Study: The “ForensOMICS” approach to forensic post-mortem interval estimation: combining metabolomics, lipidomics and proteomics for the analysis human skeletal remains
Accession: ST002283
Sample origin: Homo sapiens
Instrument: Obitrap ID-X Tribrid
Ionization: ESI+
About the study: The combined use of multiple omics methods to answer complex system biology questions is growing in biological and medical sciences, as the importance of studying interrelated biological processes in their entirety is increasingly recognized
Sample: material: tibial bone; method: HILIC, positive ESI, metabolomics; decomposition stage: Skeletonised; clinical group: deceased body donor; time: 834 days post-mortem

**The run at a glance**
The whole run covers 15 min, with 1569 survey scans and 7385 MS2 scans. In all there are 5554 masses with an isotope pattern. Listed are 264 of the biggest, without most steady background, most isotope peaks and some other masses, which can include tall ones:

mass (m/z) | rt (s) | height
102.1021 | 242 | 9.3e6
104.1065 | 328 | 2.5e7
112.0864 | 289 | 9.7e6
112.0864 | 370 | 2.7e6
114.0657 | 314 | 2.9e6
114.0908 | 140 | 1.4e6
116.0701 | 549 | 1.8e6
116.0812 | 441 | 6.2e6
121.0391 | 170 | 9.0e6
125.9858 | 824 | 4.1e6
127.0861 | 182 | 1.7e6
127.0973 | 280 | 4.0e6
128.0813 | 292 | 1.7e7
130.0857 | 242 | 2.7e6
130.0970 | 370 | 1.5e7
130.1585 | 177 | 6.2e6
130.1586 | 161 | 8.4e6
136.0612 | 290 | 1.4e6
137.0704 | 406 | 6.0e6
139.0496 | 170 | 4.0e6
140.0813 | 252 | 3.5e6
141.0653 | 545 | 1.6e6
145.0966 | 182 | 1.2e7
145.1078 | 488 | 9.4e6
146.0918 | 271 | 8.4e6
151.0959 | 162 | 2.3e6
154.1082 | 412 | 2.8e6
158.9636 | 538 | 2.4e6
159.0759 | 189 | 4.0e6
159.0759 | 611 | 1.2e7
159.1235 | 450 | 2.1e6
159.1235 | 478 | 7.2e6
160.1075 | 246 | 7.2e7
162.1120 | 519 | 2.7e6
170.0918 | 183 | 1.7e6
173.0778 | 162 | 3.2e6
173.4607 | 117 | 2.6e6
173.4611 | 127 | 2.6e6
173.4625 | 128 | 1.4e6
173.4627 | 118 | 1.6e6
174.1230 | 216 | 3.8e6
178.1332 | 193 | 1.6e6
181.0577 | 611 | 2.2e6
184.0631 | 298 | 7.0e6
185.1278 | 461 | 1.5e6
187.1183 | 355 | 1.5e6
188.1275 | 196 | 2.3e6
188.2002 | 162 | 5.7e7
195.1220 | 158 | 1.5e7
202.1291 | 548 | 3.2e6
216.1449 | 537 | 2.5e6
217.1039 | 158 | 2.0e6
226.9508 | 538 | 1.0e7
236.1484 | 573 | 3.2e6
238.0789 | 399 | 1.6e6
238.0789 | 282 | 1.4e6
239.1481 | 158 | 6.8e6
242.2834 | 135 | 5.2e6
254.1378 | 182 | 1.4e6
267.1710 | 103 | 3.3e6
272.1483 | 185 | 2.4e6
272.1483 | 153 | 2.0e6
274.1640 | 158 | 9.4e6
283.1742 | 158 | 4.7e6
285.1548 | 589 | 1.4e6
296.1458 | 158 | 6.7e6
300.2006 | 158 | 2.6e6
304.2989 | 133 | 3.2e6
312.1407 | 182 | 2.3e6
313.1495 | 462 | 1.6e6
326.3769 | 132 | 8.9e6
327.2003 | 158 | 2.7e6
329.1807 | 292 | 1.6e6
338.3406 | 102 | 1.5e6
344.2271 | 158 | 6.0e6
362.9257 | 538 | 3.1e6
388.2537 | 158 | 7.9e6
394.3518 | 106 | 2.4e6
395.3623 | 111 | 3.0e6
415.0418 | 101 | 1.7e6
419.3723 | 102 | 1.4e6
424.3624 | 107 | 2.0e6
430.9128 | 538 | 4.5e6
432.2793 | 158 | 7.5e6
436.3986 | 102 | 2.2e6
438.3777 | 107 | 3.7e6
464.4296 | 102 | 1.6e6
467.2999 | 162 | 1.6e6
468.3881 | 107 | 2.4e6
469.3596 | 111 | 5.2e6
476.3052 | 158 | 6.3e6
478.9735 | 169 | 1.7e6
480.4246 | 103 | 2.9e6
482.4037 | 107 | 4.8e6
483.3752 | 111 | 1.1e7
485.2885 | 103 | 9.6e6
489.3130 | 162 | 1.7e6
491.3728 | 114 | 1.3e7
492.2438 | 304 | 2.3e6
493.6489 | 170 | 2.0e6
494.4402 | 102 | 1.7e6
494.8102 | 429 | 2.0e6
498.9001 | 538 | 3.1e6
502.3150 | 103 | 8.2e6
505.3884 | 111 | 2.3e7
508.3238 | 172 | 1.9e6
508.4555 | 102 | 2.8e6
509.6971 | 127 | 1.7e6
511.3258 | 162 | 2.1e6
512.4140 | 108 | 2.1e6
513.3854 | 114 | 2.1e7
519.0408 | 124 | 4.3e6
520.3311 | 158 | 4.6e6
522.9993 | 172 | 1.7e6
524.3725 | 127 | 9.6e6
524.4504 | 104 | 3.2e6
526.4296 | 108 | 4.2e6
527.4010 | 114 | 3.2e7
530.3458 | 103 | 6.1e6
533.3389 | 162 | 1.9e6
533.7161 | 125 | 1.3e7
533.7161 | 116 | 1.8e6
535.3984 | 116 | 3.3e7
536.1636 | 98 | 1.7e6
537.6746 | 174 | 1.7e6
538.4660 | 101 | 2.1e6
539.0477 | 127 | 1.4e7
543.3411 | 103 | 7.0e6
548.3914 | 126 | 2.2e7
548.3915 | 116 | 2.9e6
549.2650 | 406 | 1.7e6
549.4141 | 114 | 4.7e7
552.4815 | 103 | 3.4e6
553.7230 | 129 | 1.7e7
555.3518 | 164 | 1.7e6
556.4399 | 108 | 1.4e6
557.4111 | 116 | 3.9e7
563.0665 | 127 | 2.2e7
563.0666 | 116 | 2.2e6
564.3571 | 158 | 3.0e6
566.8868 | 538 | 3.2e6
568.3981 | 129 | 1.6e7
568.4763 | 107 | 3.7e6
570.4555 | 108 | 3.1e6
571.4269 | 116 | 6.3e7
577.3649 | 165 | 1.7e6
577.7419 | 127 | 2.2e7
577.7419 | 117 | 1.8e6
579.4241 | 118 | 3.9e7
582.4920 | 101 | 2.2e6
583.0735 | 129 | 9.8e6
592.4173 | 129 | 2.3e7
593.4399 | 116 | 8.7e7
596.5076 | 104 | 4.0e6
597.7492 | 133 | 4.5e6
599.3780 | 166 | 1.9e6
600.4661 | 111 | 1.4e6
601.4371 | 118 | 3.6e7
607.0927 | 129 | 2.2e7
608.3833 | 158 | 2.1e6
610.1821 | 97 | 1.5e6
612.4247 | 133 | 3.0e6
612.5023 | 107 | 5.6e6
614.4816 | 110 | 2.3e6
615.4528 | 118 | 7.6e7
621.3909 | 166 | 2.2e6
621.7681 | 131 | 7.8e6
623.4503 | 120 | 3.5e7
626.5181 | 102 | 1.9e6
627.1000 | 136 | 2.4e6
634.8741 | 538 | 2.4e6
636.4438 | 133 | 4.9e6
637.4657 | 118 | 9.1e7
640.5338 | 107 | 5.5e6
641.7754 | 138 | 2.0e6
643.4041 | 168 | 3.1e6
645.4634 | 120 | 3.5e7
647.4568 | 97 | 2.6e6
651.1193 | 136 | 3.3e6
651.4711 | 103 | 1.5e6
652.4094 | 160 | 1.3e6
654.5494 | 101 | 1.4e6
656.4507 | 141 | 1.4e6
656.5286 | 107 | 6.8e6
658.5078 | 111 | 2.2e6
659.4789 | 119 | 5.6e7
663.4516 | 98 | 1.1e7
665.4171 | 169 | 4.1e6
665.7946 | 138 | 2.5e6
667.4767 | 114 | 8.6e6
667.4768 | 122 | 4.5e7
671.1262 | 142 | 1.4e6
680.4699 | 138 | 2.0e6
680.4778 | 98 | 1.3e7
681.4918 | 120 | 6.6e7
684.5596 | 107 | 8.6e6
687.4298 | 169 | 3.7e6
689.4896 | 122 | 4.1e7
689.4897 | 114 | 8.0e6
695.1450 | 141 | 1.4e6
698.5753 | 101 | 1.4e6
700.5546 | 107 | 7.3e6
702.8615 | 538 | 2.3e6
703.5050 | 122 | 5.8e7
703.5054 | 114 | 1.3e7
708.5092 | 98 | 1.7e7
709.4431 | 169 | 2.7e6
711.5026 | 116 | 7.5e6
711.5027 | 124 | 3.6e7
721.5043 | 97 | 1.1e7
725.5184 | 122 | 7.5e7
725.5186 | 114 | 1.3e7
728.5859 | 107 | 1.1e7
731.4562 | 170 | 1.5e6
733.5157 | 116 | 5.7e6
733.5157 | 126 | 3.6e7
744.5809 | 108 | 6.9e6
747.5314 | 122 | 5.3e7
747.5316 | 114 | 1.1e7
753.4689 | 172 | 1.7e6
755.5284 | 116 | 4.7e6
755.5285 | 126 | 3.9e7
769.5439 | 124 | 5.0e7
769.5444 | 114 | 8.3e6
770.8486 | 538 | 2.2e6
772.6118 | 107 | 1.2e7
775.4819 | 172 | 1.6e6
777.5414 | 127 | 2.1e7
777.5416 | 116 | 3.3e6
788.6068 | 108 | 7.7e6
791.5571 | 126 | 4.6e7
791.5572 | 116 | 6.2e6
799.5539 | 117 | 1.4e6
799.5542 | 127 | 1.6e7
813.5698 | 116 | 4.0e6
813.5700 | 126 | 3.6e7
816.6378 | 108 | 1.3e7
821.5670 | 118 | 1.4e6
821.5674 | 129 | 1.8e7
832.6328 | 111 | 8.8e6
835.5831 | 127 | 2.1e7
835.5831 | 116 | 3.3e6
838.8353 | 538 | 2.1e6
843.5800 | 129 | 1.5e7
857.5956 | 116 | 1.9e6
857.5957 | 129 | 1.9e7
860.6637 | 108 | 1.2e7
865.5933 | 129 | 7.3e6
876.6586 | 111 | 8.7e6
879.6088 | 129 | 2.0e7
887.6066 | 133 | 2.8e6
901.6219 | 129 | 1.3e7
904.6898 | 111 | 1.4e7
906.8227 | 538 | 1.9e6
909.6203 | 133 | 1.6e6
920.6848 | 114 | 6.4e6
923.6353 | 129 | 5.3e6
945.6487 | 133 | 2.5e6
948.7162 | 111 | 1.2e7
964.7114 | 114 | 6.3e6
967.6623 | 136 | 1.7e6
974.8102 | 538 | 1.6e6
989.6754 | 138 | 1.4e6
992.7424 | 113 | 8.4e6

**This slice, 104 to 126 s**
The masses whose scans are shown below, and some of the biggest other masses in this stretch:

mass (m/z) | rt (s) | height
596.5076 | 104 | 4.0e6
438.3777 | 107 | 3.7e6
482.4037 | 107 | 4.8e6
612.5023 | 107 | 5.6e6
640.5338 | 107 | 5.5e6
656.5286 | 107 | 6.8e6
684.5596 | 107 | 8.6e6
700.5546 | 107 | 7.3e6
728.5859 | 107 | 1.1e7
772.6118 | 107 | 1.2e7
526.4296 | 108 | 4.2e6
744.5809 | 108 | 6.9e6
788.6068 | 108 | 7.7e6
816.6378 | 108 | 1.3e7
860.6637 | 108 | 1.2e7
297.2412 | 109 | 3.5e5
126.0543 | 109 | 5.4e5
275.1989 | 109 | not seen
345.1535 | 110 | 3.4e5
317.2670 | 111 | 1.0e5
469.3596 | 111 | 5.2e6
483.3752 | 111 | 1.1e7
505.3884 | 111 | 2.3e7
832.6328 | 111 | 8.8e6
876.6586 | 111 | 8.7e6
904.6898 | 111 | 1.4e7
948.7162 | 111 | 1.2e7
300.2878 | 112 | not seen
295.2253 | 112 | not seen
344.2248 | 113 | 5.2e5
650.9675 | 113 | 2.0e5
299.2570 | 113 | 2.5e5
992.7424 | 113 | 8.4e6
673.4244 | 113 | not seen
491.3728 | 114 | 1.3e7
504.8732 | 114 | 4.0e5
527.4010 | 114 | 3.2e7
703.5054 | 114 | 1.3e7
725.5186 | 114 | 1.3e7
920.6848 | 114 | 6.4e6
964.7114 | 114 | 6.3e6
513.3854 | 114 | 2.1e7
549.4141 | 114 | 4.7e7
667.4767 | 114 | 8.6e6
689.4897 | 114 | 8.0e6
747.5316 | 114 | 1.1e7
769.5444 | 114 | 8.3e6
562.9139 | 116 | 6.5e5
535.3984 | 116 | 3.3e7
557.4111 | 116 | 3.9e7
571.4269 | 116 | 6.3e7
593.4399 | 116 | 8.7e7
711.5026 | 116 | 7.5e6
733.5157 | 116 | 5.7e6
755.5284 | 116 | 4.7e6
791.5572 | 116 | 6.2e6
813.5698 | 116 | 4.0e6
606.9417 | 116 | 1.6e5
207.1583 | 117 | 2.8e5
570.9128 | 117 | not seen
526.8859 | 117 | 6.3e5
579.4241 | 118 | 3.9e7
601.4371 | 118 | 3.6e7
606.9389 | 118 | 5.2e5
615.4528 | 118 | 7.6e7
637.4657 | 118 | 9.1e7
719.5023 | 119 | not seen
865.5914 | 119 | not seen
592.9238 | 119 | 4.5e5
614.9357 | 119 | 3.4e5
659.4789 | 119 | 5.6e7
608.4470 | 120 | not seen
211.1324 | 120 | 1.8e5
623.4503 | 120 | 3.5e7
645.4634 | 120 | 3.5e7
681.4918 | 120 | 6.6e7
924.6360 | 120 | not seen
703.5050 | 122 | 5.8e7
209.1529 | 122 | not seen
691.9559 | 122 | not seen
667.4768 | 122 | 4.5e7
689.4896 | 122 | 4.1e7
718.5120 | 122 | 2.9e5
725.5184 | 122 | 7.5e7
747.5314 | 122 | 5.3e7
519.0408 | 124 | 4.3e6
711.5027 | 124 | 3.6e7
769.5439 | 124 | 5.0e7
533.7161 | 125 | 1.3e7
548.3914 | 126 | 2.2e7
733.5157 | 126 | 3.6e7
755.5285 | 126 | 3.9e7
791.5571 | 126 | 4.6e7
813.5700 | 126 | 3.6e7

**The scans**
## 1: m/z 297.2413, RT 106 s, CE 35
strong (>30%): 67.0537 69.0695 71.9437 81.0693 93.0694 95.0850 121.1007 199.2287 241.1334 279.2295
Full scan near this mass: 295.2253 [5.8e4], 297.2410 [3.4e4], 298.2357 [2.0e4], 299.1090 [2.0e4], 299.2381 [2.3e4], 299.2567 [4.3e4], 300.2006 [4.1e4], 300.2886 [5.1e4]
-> Composition C18H33O3+; not identified further. (p = 1.00).
Annotated peaks:
- 67.0537: C5H7+
- 69.0695: C5H9+
- 81.0693: C6H9+
- 93.0694: C7H9+
- 95.0850: C7H11+
- 121.1007: C9H13+
- 279.2295: C18H31O2+ (H2O lost)

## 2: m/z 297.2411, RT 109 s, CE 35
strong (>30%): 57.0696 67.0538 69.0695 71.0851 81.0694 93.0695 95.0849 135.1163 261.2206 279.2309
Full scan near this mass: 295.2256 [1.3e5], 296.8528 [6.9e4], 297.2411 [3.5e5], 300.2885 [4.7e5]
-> Composition C18H33O3+; not identified further. (p = 1.00).
Annotated peaks:
- 57.0696: C4H9+
- 67.0538: C5H7+
- 69.0695: C5H9+
- 71.0851: C5H11+
- 81.0694: C6H9+
- 93.0695: C7H9+
- 95.0849: C7H11+
- 135.1163: C10H15+
- 261.2206: C18H29O+ (2 H2O lost)
- 279.2309: C18H31O2+ (H2O lost)

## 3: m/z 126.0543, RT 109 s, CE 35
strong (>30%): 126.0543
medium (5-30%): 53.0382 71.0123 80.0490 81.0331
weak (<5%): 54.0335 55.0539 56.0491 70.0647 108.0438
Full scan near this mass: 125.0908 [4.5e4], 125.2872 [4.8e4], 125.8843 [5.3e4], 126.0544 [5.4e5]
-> Ion C6H8NO2+, likely [M+H]+ of C6H7NO2; structure open. (p = 0.99).
Chance of each structure for C6H7NO2 [M+H]+:
- 2-methyl-4H-1,4-oxazepin-5-one, CC1=CNC(=O)C=CO1 6%
- Cc1occc(=O)c1N (in silico) 4%
- Cc1c(N)occc1=O (in silico) 3%
- something else 87%
Annotated peaks:
- 53.0382: C4H5+ (C2H3NO2 lost)
- 54.0335: C3H4N+ (C3H4O2 lost)
- 55.0539: C4H7+ (C2HNO2 lost)
- 56.0491: C3H6N+ (C3H2O2 lost)
- 70.0647: C4H8N+ (C2O2 lost)
- 71.0123: C3H3O2+ (C3H5N lost)
- 80.0490: C5H6N+ (CH2O2 lost)
- 81.0331: C5H5O+ (CH3NO lost)
- 108.0438: C6H6NO+ (H2O lost)
- 126.0543: C6H8NO2+ (precursor)

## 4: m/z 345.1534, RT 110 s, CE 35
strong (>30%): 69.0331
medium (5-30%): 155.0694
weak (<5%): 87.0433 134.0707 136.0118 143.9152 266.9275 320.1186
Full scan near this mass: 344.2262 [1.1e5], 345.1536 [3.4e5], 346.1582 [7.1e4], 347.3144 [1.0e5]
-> Best ion formula, uncertain: C16H25O8+. (p = 0.81).
Annotated peaks:
- 69.0331: C4H5O+
- 155.0694: C8H11O3+

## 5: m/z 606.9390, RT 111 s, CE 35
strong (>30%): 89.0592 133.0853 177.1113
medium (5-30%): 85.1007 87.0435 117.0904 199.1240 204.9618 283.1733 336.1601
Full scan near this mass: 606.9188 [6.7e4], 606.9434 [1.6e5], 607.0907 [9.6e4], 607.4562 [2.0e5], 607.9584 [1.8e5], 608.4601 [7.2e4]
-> Unassigned. The spectrum may be mixed.

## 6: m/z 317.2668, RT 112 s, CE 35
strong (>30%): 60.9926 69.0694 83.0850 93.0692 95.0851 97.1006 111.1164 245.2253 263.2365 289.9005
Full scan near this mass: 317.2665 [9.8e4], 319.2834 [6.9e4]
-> Ion C18H37O4+, likely [M+H]+ of C18H36O4; structure open. (p = 0.88). Likely class: Fatty Acyls.
Chance of each structure for C18H36O4 [M+H]+:
- 9,10-Dihydroxystearic acid, CCCCCCCCC(O)C(O)CCCCCCCC(=O)O 18%
- 12,18-dihydroxyoctadecanoate, O=C(O)CCCCCCCCCCC(O)CCCCCCO 3%
- something else 79%
Annotated peaks:
- 60.9926: CHO3+
- 69.0694: C5H9+
- 83.0850: C6H11+
- 93.0692: C7H9+
- 95.0851: C7H11+
- 97.1006: C7H13+
- 111.1164: C8H15+
- 245.2253: C18H29+
- 263.2365: C18H31O+ (3 H2O lost)

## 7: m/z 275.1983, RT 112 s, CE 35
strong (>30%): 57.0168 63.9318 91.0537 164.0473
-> Best ion formula, uncertain: C18H27O2+. This scan alone may not settle the call. Much of the strong signal is not assigned to this ion.

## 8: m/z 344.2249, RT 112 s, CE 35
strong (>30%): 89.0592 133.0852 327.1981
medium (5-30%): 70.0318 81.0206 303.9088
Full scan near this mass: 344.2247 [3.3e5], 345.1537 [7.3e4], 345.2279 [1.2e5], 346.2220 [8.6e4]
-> Composition C14H34NO8+; not identified further. (p = 1.00). Likely class: Organooxygen compounds.
Annotated peaks:
- 89.0592: C4H9O2+
- 133.0852: C6H13O3+

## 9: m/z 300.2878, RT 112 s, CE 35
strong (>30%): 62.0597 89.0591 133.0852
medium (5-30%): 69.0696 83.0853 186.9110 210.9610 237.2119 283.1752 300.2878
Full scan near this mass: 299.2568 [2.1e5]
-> Level 3: NAE 16:0 | C18H37NO2 | [M+H]+.
Annotated peaks:
- 62.0597: C2H8NO+
- 69.0696: C5H9+
- 83.0853: C6H11+
- 300.2878: C18H38NO2+ (precursor)

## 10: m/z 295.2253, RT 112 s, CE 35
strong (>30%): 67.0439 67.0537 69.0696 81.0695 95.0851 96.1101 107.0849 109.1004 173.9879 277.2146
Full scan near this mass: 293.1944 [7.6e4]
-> Composition C18H31O3+; not identified further. (p = 1.00).
Annotated peaks:
- 67.0537: C5H7+
- 69.0696: C5H9+
- 81.0695: C6H9+
- 95.0851: C7H11+
- 107.0849: C8H11+
- 109.1004: C8H13+
- 277.2146: C18H29O2+ (H2O lost)

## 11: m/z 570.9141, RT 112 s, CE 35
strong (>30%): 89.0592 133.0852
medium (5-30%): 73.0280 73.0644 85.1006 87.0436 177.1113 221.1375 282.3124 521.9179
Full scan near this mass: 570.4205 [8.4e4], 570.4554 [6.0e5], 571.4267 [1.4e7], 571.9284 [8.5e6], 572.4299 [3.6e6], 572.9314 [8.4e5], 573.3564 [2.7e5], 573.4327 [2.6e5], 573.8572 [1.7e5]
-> Not annotated.

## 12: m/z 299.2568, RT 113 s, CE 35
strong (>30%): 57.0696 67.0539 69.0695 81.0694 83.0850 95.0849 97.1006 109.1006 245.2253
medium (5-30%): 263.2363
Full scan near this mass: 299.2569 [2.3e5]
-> Composition C18H35O3+; not identified further. (p = 1.00).
Annotated peaks:
- 57.0696: C4H9+
- 67.0539: C5H7+
- 69.0695: C5H9+
- 81.0694: C6H9+
- 83.0850: C6H11+
- 95.0849: C7H11+
- 97.1006: C7H13+
- 109.1006: C8H13+
- 245.2253: C18H29+ (3 H2O lost)
- 263.2363: C18H31O+ (2 H2O lost)

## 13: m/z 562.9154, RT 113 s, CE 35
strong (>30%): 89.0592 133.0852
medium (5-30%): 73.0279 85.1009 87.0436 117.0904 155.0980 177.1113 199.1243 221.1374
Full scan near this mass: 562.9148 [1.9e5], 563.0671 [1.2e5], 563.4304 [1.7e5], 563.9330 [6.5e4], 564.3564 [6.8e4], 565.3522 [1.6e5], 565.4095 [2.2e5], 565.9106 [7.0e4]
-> No confident match or formula. The spectrum may be mixed.

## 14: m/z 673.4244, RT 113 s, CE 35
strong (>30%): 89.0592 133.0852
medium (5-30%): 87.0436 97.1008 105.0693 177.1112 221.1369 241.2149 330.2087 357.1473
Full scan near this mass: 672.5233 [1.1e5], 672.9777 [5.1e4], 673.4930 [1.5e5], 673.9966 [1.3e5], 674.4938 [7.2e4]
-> Best ion formula, uncertain: C34H61N2O11+. This ion alone may not settle the call. (p = 0.87).
Annotated peaks:
- 87.0436: C4H7O2+
- 89.0592: C4H9O2+
- 97.1008: C7H13+
- 105.0693: C8H9+
- 133.0852: C6H13O3+
- 177.1112: C8H17O4+
- 221.1369: C10H21O5+
- 241.2149: C15H29O2+

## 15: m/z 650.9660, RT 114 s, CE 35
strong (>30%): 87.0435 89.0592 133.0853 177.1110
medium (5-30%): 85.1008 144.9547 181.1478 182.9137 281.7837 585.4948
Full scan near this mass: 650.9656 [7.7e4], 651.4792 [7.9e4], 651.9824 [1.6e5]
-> Not annotated. The spectrum may be mixed.

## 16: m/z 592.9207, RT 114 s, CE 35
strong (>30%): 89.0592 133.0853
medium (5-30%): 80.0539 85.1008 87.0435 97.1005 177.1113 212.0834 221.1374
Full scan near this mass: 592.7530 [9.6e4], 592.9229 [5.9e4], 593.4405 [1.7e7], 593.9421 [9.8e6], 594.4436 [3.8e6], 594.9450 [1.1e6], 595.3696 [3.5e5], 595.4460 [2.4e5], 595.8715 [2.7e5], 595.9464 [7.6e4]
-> No annotation. The spectrum may be mixed.

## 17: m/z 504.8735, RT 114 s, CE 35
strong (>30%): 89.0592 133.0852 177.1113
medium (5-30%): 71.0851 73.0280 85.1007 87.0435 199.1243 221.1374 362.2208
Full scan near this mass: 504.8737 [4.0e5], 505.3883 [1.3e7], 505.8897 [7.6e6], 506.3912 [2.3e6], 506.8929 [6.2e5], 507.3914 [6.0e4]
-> Unknown. The spectrum may be mixed.

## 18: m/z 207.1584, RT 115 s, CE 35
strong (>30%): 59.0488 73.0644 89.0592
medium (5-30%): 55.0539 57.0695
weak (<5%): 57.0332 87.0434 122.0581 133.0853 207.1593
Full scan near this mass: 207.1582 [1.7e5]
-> Ion C10H23O4+, likely [M+H]+ of C10H22O4; structure open. (p = 0.98). Likely class: Organooxygen compounds.
Chance of each structure for C10H22O4 [M+H]+:
- COCC(C)OCC(C)OCC(C)O 23%
- 3-[3-(3-methoxypropoxy)propoxy]propan-1-ol, COCCCOCCCOCCCO 5%
- 1-[1-(2-methoxypropoxy)propan-2-yloxy]propan-2-ol, COC(C)COCC(C)OCC(C)O 3%
- something else 69%
Annotated peaks:
- 55.0539: C4H7+
- 57.0332: C3H5O+
- 57.0695: C4H9+
- 59.0488: C3H7O+
- 73.0644: C4H9O+
- 89.0592: C4H9O2+
- 207.1593: C10H23O4+ (precursor)

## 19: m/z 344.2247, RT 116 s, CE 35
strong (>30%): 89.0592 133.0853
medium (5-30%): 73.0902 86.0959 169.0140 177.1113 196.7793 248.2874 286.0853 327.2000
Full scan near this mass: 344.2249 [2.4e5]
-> [M+NH4]+ of C14H30O8: heptaethylene glycol, OCCOCCOCCOCCOCCOCCOCCO, or an isomer much like it. (p = 0.92). Likely class: Organooxygen compounds.
Chance of each structure for C14H30O8 [M+NH4]+:
- heptaethylene glycol, OCCOCCOCCOCCOCCOCCOCCO 45%
- something else 55%
Annotated peaks:
- 89.0592: C4H9O2+
- 133.0853: C6H13O3+
- 177.1113: C8H17O4+
- 327.2000: C14H31O8+ (NH3 lost)

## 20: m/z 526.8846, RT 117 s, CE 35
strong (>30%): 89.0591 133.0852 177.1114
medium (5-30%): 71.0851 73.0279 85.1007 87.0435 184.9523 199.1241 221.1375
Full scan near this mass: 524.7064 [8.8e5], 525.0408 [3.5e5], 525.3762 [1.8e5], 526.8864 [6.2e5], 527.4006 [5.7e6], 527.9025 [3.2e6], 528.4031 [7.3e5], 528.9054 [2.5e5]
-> No annotation. The spectrum may be mixed.

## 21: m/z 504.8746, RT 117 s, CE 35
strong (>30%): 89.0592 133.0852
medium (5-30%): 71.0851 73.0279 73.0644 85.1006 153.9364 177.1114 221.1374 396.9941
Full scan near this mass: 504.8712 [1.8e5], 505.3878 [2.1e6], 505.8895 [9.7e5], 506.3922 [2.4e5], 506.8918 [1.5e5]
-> Unassigned. The spectrum may be mixed.

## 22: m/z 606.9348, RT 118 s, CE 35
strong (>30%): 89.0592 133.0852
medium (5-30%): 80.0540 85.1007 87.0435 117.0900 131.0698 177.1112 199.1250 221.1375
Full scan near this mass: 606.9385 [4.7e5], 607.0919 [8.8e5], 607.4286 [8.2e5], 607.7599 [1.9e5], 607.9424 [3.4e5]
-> Unassigned. The spectrum may be mixed.

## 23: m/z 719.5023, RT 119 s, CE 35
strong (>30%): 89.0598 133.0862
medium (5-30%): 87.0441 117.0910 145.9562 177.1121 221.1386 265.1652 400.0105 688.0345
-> No annotation.

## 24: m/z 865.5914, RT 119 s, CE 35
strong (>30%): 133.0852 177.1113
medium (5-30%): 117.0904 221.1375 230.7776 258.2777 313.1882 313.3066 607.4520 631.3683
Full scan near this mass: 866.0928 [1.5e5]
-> Not annotated.

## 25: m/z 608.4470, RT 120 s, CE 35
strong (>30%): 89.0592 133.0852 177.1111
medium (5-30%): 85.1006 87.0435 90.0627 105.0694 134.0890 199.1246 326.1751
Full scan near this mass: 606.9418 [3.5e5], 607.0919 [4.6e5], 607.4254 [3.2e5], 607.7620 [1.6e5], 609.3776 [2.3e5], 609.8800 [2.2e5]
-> No confident match or formula.

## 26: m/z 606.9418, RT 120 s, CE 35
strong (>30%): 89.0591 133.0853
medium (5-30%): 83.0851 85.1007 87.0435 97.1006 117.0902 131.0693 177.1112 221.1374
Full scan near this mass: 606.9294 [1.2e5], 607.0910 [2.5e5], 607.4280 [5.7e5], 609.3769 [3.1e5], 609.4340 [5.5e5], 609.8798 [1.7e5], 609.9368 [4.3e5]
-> No annotation.

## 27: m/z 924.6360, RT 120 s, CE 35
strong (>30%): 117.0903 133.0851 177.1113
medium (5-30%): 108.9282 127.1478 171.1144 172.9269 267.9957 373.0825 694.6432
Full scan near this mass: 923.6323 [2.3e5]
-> Unassigned.

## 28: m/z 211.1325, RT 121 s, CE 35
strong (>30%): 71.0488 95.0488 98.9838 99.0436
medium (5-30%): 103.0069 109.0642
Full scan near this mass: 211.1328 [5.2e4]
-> Best ion formula, uncertain: C12H19O3+. (p = 0.85).
Chance of each structure for C12H18O3 [M+H]+:
- Prolipyrone A, CCCCC(C)c1cc(O)c(C)c(=O)o1 20%
- Violapyrone J, CCC(C)CCc1cc(O)c(C)c(=O)o1 12%
- (4-oxo-5-pentylcyclopent-2-en-1-yl) acetate, CCCCCC1C(=O)C=CC1OC(C)=O 7%
- something else 61%
Annotated peaks:
- 71.0488: C4H7O+
- 95.0488: C6H7O+
- 99.0436: C5H7O2+
- 109.0642: C7H9O+

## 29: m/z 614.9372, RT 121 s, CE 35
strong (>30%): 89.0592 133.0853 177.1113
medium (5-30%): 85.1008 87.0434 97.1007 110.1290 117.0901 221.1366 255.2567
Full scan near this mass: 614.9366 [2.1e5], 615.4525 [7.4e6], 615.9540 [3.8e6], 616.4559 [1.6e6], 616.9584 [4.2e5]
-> No annotation. The spectrum may be mixed.

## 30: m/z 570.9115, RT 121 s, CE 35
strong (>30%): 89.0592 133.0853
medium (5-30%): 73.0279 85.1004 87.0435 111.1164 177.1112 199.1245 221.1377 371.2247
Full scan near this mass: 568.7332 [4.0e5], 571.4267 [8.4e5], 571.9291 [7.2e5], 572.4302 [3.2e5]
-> No confident match or formula.

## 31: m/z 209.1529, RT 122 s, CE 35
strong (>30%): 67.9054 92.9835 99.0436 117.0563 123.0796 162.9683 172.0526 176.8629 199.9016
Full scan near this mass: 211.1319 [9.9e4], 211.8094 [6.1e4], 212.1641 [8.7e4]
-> Ion C13H21O2+, likely [M+H]+ of C13H20O2; structure open. Much of the strong signal is not assigned to this ion.

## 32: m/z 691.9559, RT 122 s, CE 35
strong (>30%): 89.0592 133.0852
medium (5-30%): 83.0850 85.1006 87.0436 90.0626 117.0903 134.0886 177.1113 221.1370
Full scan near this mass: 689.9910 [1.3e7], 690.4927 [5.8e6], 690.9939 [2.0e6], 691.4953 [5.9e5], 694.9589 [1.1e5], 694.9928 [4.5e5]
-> No confident match or formula.

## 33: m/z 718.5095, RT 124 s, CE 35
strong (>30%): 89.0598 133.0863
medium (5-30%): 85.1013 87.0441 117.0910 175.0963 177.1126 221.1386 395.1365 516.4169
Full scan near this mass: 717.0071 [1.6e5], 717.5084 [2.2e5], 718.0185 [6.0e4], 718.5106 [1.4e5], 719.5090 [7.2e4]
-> No annotation.

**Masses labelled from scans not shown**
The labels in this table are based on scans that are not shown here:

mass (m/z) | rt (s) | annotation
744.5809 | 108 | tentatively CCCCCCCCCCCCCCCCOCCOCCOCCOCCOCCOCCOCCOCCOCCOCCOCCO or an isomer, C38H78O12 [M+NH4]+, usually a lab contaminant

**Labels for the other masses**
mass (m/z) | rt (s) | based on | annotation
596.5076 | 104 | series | probably an ethoxylated polymer, one of a series with steps of C2H4O
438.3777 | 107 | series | probably an ethoxylated polymer, one of a series with steps of C2H4O
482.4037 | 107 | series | probably an ethoxylated polymer, one of a series with steps of C2H4O
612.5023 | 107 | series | probably an ethoxylated polymer, one of a series with steps of C2H4O
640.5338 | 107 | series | probably an ethoxylated polymer, one of a series with steps of C2H4O
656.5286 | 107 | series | probably an ethoxylated polymer, one of a series with steps of C2H4O
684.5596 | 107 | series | probably an ethoxylated polymer, one of a series with steps of C2H4O
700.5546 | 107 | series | probably an ethoxylated polymer, one of a series with steps of C2H4O
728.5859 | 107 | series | probably an ethoxylated polymer, one of a series with steps of C2H4O
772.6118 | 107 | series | probably an ethoxylated polymer, one of a series with steps of C2H4O
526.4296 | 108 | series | probably an ethoxylated polymer, one of a series with steps of C2H4O
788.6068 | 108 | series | probably an ethoxylated polymer, one of a series with steps of C2H4O
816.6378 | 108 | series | probably an ethoxylated polymer, one of a series with steps of C2H4O
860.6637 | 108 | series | probably an ethoxylated polymer, one of a series with steps of C2H4O
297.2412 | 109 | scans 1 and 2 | C18H33O3+
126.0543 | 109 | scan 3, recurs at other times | probably C6H7NO2 [M+H]+ (perhaps background, or a peak's tail)
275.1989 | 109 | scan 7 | tentatively C18H27O2+ (the spectrum may be mixed) (not in the survey scan, so doubtful)
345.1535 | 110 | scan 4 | tentatively C16H25O8+
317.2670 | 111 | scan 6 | probably C18H36O4 [M+H]+
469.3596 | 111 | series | probably an ethoxylated polymer, one of a series with steps of C2H4O
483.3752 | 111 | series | probably an ethoxylated polymer, one of a series with steps of C2H4O
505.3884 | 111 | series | probably an ethoxylated polymer, one of a series with steps of C2H4O
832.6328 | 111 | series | probably an ethoxylated polymer, one of a series with steps of C2H4O
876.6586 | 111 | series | probably an ethoxylated polymer, one of a series with steps of C2H4O
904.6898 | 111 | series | probably an ethoxylated polymer, one of a series with steps of C2H4O
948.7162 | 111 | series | probably an ethoxylated polymer, one of a series with steps of C2H4O
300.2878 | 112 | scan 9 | NAE 16:0, C18H37NO2 [M+H]+ (not in the survey scan, so doubtful)
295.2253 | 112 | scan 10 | C18H31O3+ (not in the survey scan, so doubtful)
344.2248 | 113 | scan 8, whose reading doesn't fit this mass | unassigned
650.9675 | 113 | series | probably an ethoxylated polymer, one of a series with steps of C2H4O
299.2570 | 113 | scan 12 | C18H35O3+
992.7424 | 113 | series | probably an ethoxylated polymer, one of a series with steps of C2H4O
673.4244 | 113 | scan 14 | tentatively C34H61N2O11+ (not in the survey scan, so doubtful)
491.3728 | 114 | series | probably an ethoxylated polymer, one of a series with steps of C2H4O
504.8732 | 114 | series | probably an ethoxylated polymer, one of a series with steps of C2H4O
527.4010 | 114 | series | probably an ethoxylated polymer, one of a series with steps of C2H4O
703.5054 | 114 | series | probably an ethoxylated polymer, one of a series with steps of C2H4O
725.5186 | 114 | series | probably an ethoxylated polymer, one of a series with steps of C2H4O
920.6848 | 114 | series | probably an ethoxylated polymer, one of a series with steps of C2H4O
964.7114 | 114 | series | probably an ethoxylated polymer, one of a series with steps of C2H4O
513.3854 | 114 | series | probably an ethoxylated polymer, one of a series with steps of C2H4O
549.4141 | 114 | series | probably an ethoxylated polymer, one of a series with steps of C2H4O
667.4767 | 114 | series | probably an ethoxylated polymer, one of a series with steps of C2H4O
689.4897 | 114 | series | probably an ethoxylated polymer, one of a series with steps of C2H4O
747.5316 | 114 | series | probably an ethoxylated polymer, one of a series with steps of C2H4O
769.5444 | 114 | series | probably an ethoxylated polymer, one of a series with steps of C2H4O
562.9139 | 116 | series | probably an ethoxylated polymer, one of a series with steps of C2H4O
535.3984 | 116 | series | probably an ethoxylated polymer, one of a series with steps of C2H4O
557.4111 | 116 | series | probably an ethoxylated polymer, one of a series with steps of C2H4O
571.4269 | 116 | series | probably an ethoxylated polymer, one of a series with steps of C2H4O
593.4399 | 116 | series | probably an ethoxylated polymer, one of a series with steps of C2H4O
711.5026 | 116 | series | probably an ethoxylated polymer, one of a series with steps of C2H4O
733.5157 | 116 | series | probably an ethoxylated polymer, one of a series with steps of C2H4O
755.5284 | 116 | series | probably an ethoxylated polymer, one of a series with steps of C2H4O
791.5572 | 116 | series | probably an ethoxylated polymer, one of a series with steps of C2H4O
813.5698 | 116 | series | probably an ethoxylated polymer, one of a series with steps of C2H4O
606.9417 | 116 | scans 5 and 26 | unassigned
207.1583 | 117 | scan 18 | probably C10H22O4 [M+H]+
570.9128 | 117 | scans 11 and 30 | unassigned
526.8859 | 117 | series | probably an ethoxylated polymer, one of a series with steps of C2H4O
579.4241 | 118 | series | probably an ethoxylated polymer, one of a series with steps of C2H4O
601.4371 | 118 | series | probably an ethoxylated polymer, one of a series with steps of C2H4O
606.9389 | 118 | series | probably an ethoxylated polymer, one of a series with steps of C2H4O
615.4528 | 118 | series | probably an ethoxylated polymer, one of a series with steps of C2H4O
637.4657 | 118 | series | probably an ethoxylated polymer, one of a series with steps of C2H4O
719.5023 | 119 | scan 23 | unassigned
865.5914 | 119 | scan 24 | unassigned
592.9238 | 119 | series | probably an ethoxylated polymer, one of a series with steps of C2H4O
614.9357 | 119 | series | probably an ethoxylated polymer, one of a series with steps of C2H4O
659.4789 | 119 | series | probably an ethoxylated polymer, one of a series with steps of C2H4O
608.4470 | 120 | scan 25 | unassigned
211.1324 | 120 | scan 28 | tentatively C12H19O3+
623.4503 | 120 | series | probably an ethoxylated polymer, one of a series with steps of C2H4O
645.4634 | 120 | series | probably an ethoxylated polymer, one of a series with steps of C2H4O
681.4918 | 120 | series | probably an ethoxylated polymer, one of a series with steps of C2H4O
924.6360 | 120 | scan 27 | unassigned
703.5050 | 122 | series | probably an ethoxylated polymer, one of a series with steps of C2H4O
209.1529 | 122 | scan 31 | probably C13H20O2 [M+H]+ (the spectrum may be mixed) (not in the survey scan, so doubtful)
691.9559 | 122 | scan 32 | unassigned
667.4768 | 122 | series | probably an ethoxylated polymer, one of a series with steps of C2H4O
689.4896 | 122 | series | probably an ethoxylated polymer, one of a series with steps of C2H4O
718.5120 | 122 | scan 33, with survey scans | probably an isotope peak of 717.5110
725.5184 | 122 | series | probably an ethoxylated polymer, one of a series with steps of C2H4O
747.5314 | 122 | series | probably an ethoxylated polymer, one of a series with steps of C2H4O
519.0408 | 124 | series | probably an ethoxylated polymer, one of a series with steps of C2H4O
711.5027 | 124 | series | probably an ethoxylated polymer, one of a series with steps of C2H4O
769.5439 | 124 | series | probably an ethoxylated polymer, one of a series with steps of C2H4O
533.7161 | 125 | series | probably an ethoxylated polymer, one of a series with steps of C2H4O
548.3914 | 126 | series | probably an ethoxylated polymer, one of a series with steps of C2H4O
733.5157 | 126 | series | probably an ethoxylated polymer, one of a series with steps of C2H4O
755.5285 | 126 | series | probably an ethoxylated polymer, one of a series with steps of C2H4O
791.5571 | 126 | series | probably an ethoxylated polymer, one of a series with steps of C2H4O
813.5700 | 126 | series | probably an ethoxylated polymer, one of a series with steps of C2H4O